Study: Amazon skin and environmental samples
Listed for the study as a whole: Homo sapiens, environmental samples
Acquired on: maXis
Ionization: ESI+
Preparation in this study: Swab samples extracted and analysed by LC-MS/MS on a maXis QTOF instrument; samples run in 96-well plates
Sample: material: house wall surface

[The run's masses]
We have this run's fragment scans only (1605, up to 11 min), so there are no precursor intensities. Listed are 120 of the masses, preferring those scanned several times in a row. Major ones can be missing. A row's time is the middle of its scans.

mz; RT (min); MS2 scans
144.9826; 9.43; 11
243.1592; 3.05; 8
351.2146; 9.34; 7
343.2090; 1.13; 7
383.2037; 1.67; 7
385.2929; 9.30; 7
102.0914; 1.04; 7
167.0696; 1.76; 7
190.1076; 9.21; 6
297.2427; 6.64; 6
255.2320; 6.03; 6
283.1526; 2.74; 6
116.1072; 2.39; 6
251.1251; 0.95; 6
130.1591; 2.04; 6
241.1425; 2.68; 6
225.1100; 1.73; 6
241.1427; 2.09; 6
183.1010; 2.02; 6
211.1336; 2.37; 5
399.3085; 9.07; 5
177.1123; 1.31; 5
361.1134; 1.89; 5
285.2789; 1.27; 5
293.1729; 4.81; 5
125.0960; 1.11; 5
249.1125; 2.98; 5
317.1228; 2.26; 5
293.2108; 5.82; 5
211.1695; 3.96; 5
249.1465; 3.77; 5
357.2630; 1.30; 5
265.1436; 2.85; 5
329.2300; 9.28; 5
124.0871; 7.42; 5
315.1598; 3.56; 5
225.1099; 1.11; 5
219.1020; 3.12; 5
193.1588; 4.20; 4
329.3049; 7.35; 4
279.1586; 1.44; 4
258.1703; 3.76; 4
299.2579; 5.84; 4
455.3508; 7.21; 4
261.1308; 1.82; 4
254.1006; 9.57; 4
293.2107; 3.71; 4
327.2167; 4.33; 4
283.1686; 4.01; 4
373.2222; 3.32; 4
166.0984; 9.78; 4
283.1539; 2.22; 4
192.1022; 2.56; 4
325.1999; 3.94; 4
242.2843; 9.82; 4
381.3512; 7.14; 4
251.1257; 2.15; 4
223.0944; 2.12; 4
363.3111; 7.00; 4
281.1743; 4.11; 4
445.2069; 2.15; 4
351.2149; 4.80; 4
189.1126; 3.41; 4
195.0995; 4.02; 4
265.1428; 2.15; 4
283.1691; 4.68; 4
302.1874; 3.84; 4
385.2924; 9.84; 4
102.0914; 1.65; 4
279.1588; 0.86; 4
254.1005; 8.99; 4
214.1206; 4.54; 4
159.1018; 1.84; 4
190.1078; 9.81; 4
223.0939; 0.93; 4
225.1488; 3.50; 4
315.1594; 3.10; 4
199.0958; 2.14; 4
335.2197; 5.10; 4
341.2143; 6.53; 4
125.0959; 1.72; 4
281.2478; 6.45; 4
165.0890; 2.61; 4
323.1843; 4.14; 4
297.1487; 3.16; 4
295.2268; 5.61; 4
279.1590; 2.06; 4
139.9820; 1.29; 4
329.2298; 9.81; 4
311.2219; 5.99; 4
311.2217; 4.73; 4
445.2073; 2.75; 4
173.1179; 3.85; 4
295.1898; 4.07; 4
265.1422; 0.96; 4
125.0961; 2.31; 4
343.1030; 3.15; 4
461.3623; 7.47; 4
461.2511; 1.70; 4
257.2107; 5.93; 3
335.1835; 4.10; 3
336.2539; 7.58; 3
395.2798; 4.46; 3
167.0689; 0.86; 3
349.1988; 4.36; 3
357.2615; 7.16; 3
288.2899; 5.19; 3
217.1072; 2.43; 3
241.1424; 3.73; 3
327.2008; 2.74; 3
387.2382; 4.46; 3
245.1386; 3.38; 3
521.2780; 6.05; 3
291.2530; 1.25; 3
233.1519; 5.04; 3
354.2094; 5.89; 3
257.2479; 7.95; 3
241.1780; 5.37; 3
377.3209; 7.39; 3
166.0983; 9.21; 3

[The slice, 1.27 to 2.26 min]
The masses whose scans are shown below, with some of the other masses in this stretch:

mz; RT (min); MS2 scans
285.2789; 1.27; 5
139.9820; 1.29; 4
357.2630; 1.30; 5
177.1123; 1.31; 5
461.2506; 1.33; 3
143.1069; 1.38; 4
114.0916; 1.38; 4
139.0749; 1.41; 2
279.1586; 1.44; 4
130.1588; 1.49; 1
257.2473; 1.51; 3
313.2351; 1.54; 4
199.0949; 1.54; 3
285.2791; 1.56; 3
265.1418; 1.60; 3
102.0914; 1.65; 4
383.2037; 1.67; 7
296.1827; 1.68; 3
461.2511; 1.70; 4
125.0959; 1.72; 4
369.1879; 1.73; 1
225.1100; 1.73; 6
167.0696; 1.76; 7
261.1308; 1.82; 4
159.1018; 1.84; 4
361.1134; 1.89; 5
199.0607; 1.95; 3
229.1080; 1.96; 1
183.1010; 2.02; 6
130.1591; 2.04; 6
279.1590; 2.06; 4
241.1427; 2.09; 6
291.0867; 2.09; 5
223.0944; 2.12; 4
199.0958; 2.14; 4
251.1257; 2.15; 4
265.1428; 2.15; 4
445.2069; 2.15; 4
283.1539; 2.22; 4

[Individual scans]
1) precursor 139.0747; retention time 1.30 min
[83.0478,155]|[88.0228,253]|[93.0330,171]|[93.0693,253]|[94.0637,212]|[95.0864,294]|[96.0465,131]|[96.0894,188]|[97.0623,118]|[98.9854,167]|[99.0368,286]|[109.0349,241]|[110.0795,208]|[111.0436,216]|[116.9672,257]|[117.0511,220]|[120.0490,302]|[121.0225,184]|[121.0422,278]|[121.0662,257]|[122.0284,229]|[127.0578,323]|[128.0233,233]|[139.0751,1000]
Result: Ion formula probably C8H11O2+. A better scan would help confirm this. Some main peaks are unassigned, so the spectrum may be mixed.

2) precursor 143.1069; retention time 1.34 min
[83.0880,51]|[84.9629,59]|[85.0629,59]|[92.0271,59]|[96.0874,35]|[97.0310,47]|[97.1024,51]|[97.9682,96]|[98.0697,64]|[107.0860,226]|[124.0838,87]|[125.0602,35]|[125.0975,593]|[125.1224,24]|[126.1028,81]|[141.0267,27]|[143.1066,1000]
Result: Composition C8H15O2+; not identified further. A better scan would help confirm this.

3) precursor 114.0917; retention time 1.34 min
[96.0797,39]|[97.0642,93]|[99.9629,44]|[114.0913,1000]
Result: Composition C6H12NO+; not identified further. A better scan would help confirm this. Estimated probability 0.97.
Peaks:
m/z 97.0642 C6H9O+
m/z 114.0913 C6H12NO+ (precursor)

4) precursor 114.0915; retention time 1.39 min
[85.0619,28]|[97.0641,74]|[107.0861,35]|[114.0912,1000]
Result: Composition C6H12NO+; not identified further. Estimated probability 0.99.
Peaks:
m/z 97.0641 C6H9O+
m/z 114.0912 C6H12NO+ (precursor)

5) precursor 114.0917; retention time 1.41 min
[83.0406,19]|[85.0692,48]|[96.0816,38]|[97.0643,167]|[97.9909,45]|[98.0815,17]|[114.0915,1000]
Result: Composition C6H12NO+; not identified further. Estimated probability 0.98.
Peaks:
m/z 96.0816 C6H10N+
m/z 97.0643 C6H9O+
m/z 114.0915 C6H12NO+ (precursor)

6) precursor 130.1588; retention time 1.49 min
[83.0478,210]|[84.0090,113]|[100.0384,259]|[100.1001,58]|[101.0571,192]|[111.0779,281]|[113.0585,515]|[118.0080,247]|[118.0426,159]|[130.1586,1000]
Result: Ion formula probably C8H20N+. A better scan would help confirm this.

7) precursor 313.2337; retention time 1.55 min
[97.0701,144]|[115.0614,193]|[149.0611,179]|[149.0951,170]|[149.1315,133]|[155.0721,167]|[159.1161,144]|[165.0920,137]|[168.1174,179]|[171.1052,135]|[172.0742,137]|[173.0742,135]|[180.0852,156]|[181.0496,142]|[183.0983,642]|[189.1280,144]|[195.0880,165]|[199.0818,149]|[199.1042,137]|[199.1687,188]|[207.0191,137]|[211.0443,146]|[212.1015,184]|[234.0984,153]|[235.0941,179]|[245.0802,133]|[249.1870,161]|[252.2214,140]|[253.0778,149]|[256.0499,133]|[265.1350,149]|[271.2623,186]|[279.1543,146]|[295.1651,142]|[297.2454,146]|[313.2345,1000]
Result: No confident match or formula.

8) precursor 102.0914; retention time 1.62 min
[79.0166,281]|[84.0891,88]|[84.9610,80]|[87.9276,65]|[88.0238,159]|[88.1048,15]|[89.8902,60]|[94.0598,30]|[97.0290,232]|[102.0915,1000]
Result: Ion formula probably C5H12NO+. A better scan would help confirm this.

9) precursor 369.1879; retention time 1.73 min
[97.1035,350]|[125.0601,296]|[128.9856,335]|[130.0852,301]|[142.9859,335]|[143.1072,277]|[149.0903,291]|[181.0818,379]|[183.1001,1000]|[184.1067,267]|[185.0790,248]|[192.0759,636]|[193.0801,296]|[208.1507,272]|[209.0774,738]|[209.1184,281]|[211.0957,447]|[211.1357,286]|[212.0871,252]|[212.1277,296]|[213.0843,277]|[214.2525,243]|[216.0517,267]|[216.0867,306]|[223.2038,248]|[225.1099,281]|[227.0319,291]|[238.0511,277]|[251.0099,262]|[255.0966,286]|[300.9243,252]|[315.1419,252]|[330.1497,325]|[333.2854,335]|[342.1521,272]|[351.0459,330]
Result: Fragments with one fitting formula: 143.1072 C8H15O2+, 125.0601 C7H9O2+.

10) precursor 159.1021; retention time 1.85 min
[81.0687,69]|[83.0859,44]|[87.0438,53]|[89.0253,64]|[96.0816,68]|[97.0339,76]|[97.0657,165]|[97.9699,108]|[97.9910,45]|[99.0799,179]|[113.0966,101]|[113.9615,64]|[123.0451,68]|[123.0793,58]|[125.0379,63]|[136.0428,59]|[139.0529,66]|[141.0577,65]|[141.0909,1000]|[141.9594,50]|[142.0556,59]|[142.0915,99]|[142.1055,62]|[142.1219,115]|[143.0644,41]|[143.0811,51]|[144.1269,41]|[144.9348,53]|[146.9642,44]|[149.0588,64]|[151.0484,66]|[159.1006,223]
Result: Composition C8H15O3+; not identified further. Estimated probability 1.00.
Peaks:
m/z 83.0859 C6H11+
m/z 87.0438 C4H7O2+
m/z 97.0657 C6H9O+
m/z 99.0799 C6H11O+
m/z 113.0966 C7H13O+
m/z 141.0909 C8H13O2+
m/z 159.1006 C8H15O3+ (precursor)

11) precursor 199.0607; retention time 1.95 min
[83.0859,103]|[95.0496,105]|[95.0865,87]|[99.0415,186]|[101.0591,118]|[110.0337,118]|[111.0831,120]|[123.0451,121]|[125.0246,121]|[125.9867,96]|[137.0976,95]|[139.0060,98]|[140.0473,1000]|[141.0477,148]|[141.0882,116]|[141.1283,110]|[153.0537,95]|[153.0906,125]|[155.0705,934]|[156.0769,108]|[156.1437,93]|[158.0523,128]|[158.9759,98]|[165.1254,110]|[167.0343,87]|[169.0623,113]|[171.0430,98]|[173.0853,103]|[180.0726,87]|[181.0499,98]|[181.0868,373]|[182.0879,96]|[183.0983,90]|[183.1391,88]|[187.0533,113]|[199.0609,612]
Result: Composition C9H11O5+; not identified further. Estimated probability 1.00. Class: Benzene and substituted derivatives.
Peaks:
m/z 83.0859 C6H11+
m/z 95.0496 C6H7O+
m/z 101.0591 C5H9O2+
m/z 123.0451 C7H7O2+
m/z 140.0473 C7H8O3+•
m/z 153.0537 C8H9O3+
m/z 155.0705 C8H11O3+
m/z 167.0343 C8H7O4+
m/z 181.0499 C9H9O4+
m/z 199.0609 C9H11O5+ (precursor)
Ranked candidates for C9H10O5 [M+H]+:
0.24 Syringic acid, COc1cc(C(=O)O)cc(OC)c1O
0.17 3-Hydroxy-4,5-dimethoxybenzoic acid, COc1cc(C(=O)O)cc(O)c1OC
0.59 something else

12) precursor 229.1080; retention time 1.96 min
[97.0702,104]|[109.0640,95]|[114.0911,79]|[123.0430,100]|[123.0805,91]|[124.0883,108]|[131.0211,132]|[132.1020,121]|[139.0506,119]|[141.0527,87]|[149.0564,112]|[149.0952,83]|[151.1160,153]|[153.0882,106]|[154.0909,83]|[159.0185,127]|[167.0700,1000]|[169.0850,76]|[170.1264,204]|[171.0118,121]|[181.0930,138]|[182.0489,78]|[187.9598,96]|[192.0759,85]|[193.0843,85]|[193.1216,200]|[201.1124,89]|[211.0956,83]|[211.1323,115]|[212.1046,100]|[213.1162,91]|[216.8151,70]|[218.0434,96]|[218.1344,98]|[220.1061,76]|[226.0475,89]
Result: Ion formula probably C11H17O5+.

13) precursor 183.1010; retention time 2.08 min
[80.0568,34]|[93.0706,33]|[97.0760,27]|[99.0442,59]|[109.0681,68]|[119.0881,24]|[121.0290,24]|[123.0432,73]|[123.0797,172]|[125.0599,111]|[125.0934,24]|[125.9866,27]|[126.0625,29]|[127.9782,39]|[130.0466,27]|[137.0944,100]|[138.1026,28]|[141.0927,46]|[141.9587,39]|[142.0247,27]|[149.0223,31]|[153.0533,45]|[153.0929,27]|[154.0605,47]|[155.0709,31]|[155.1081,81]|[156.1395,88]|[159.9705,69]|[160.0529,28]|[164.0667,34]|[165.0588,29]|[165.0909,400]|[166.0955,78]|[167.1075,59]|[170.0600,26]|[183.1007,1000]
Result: Composition C10H15O3+; not identified further. Estimated probability 0.95.
Peaks:
m/z 93.0706 C7H9+
m/z 99.0442 C5H7O2+
m/z 121.0290 C7H5O2+
m/z 123.0432 C7H7O2+
m/z 123.0797 C8H11O+
m/z 125.0599 C7H9O2+
m/z 155.0709 C8H11O3+
m/z 165.0909 C10H13O2+
m/z 183.1007 C10H15O3+ (precursor)

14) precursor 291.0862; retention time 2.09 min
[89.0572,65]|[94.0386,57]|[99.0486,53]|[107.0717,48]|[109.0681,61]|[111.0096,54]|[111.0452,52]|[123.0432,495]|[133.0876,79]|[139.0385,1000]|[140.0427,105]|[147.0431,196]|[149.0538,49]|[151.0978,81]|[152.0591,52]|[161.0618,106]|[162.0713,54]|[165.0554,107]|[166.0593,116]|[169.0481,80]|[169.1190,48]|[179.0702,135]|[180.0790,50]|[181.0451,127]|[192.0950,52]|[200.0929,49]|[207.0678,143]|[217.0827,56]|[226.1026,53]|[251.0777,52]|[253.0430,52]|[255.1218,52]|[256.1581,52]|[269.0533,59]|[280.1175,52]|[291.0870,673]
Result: Composition C15H15O6+; not identified further. Estimated probability 1.00. Class: Flavonoids.
Peaks:
m/z 123.0432 C7H7O2+
m/z 139.0385 C7H7O3+
m/z 147.0431 C9H7O2+
m/z 165.0554 C9H9O3+
m/z 179.0702 C10H11O3+
m/z 291.0870 C15H15O6+ (precursor)
Ranked candidates for C15H14O6 [M+H]+:
0.24 epicatechin, Oc1cc(O)c2c(c1)OC(c1ccc(O)c(O)c1)C(O)C2
0.09 2-(2,3-dihydroxyphenyl)-3,4-dihydro-2H-chromene-3,5,7-triol, Oc1cc(O)c2c(c1)OC(c1cccc(O)c1O)C(O)C2
0.67 something else

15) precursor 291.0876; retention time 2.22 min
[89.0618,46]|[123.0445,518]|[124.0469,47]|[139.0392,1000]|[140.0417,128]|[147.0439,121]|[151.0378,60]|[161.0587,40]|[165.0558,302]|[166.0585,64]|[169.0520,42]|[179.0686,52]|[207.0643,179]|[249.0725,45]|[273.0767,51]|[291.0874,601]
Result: Composition C15H15O6+; not identified further. A better scan would help confirm this. Estimated probability 0.96.
Peaks:
m/z 123.0445 C7H7O2+
m/z 139.0392 C7H7O3+
m/z 147.0439 C9H7O2+
m/z 161.0587 C10H9O2+
m/z 207.0643 C11H11O4+
m/z 273.0767 C15H13O5+
m/z 291.0874 C15H15O6+ (precursor)

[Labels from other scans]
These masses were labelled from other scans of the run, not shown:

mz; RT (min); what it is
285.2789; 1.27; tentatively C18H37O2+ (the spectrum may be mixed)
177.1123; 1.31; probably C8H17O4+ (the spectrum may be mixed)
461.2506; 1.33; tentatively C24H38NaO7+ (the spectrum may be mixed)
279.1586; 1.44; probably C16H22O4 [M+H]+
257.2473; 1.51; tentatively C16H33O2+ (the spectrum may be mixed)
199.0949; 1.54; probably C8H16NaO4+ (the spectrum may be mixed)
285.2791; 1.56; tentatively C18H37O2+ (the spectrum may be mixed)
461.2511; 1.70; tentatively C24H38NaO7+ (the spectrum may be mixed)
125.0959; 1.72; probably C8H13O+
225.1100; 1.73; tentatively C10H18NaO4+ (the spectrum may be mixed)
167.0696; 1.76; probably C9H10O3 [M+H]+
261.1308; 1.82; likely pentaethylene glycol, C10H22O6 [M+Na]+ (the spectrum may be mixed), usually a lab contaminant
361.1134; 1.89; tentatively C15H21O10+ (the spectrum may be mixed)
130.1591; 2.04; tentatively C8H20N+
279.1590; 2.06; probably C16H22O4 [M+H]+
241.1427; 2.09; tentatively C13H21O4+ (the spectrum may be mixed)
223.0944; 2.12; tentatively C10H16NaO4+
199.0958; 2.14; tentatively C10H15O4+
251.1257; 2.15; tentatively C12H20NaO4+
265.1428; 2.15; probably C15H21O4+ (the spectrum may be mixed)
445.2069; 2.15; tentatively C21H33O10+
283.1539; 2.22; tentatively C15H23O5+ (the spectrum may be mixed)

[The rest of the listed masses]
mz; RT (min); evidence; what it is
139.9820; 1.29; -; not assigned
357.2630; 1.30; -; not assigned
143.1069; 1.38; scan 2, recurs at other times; probably C8H15O2+ (perhaps background, or a peak's tail)
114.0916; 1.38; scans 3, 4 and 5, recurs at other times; probably C6H12NO+ (perhaps background, or a peak's tail)
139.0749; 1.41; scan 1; tentatively C8H11O2+ (the spectrum may be mixed)
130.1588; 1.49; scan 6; tentatively C8H20N+
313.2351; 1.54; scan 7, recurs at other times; not assigned (perhaps background, or a peak's tail)
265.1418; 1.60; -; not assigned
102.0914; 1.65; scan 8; tentatively C5H12NO+
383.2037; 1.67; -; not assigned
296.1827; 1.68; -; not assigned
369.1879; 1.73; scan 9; not assigned
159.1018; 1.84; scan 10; C8H15O3+
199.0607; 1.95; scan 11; C9H11O5+
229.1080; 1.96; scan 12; tentatively C11H17O5+
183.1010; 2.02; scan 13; C10H15O3+
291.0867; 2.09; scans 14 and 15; C15H15O6+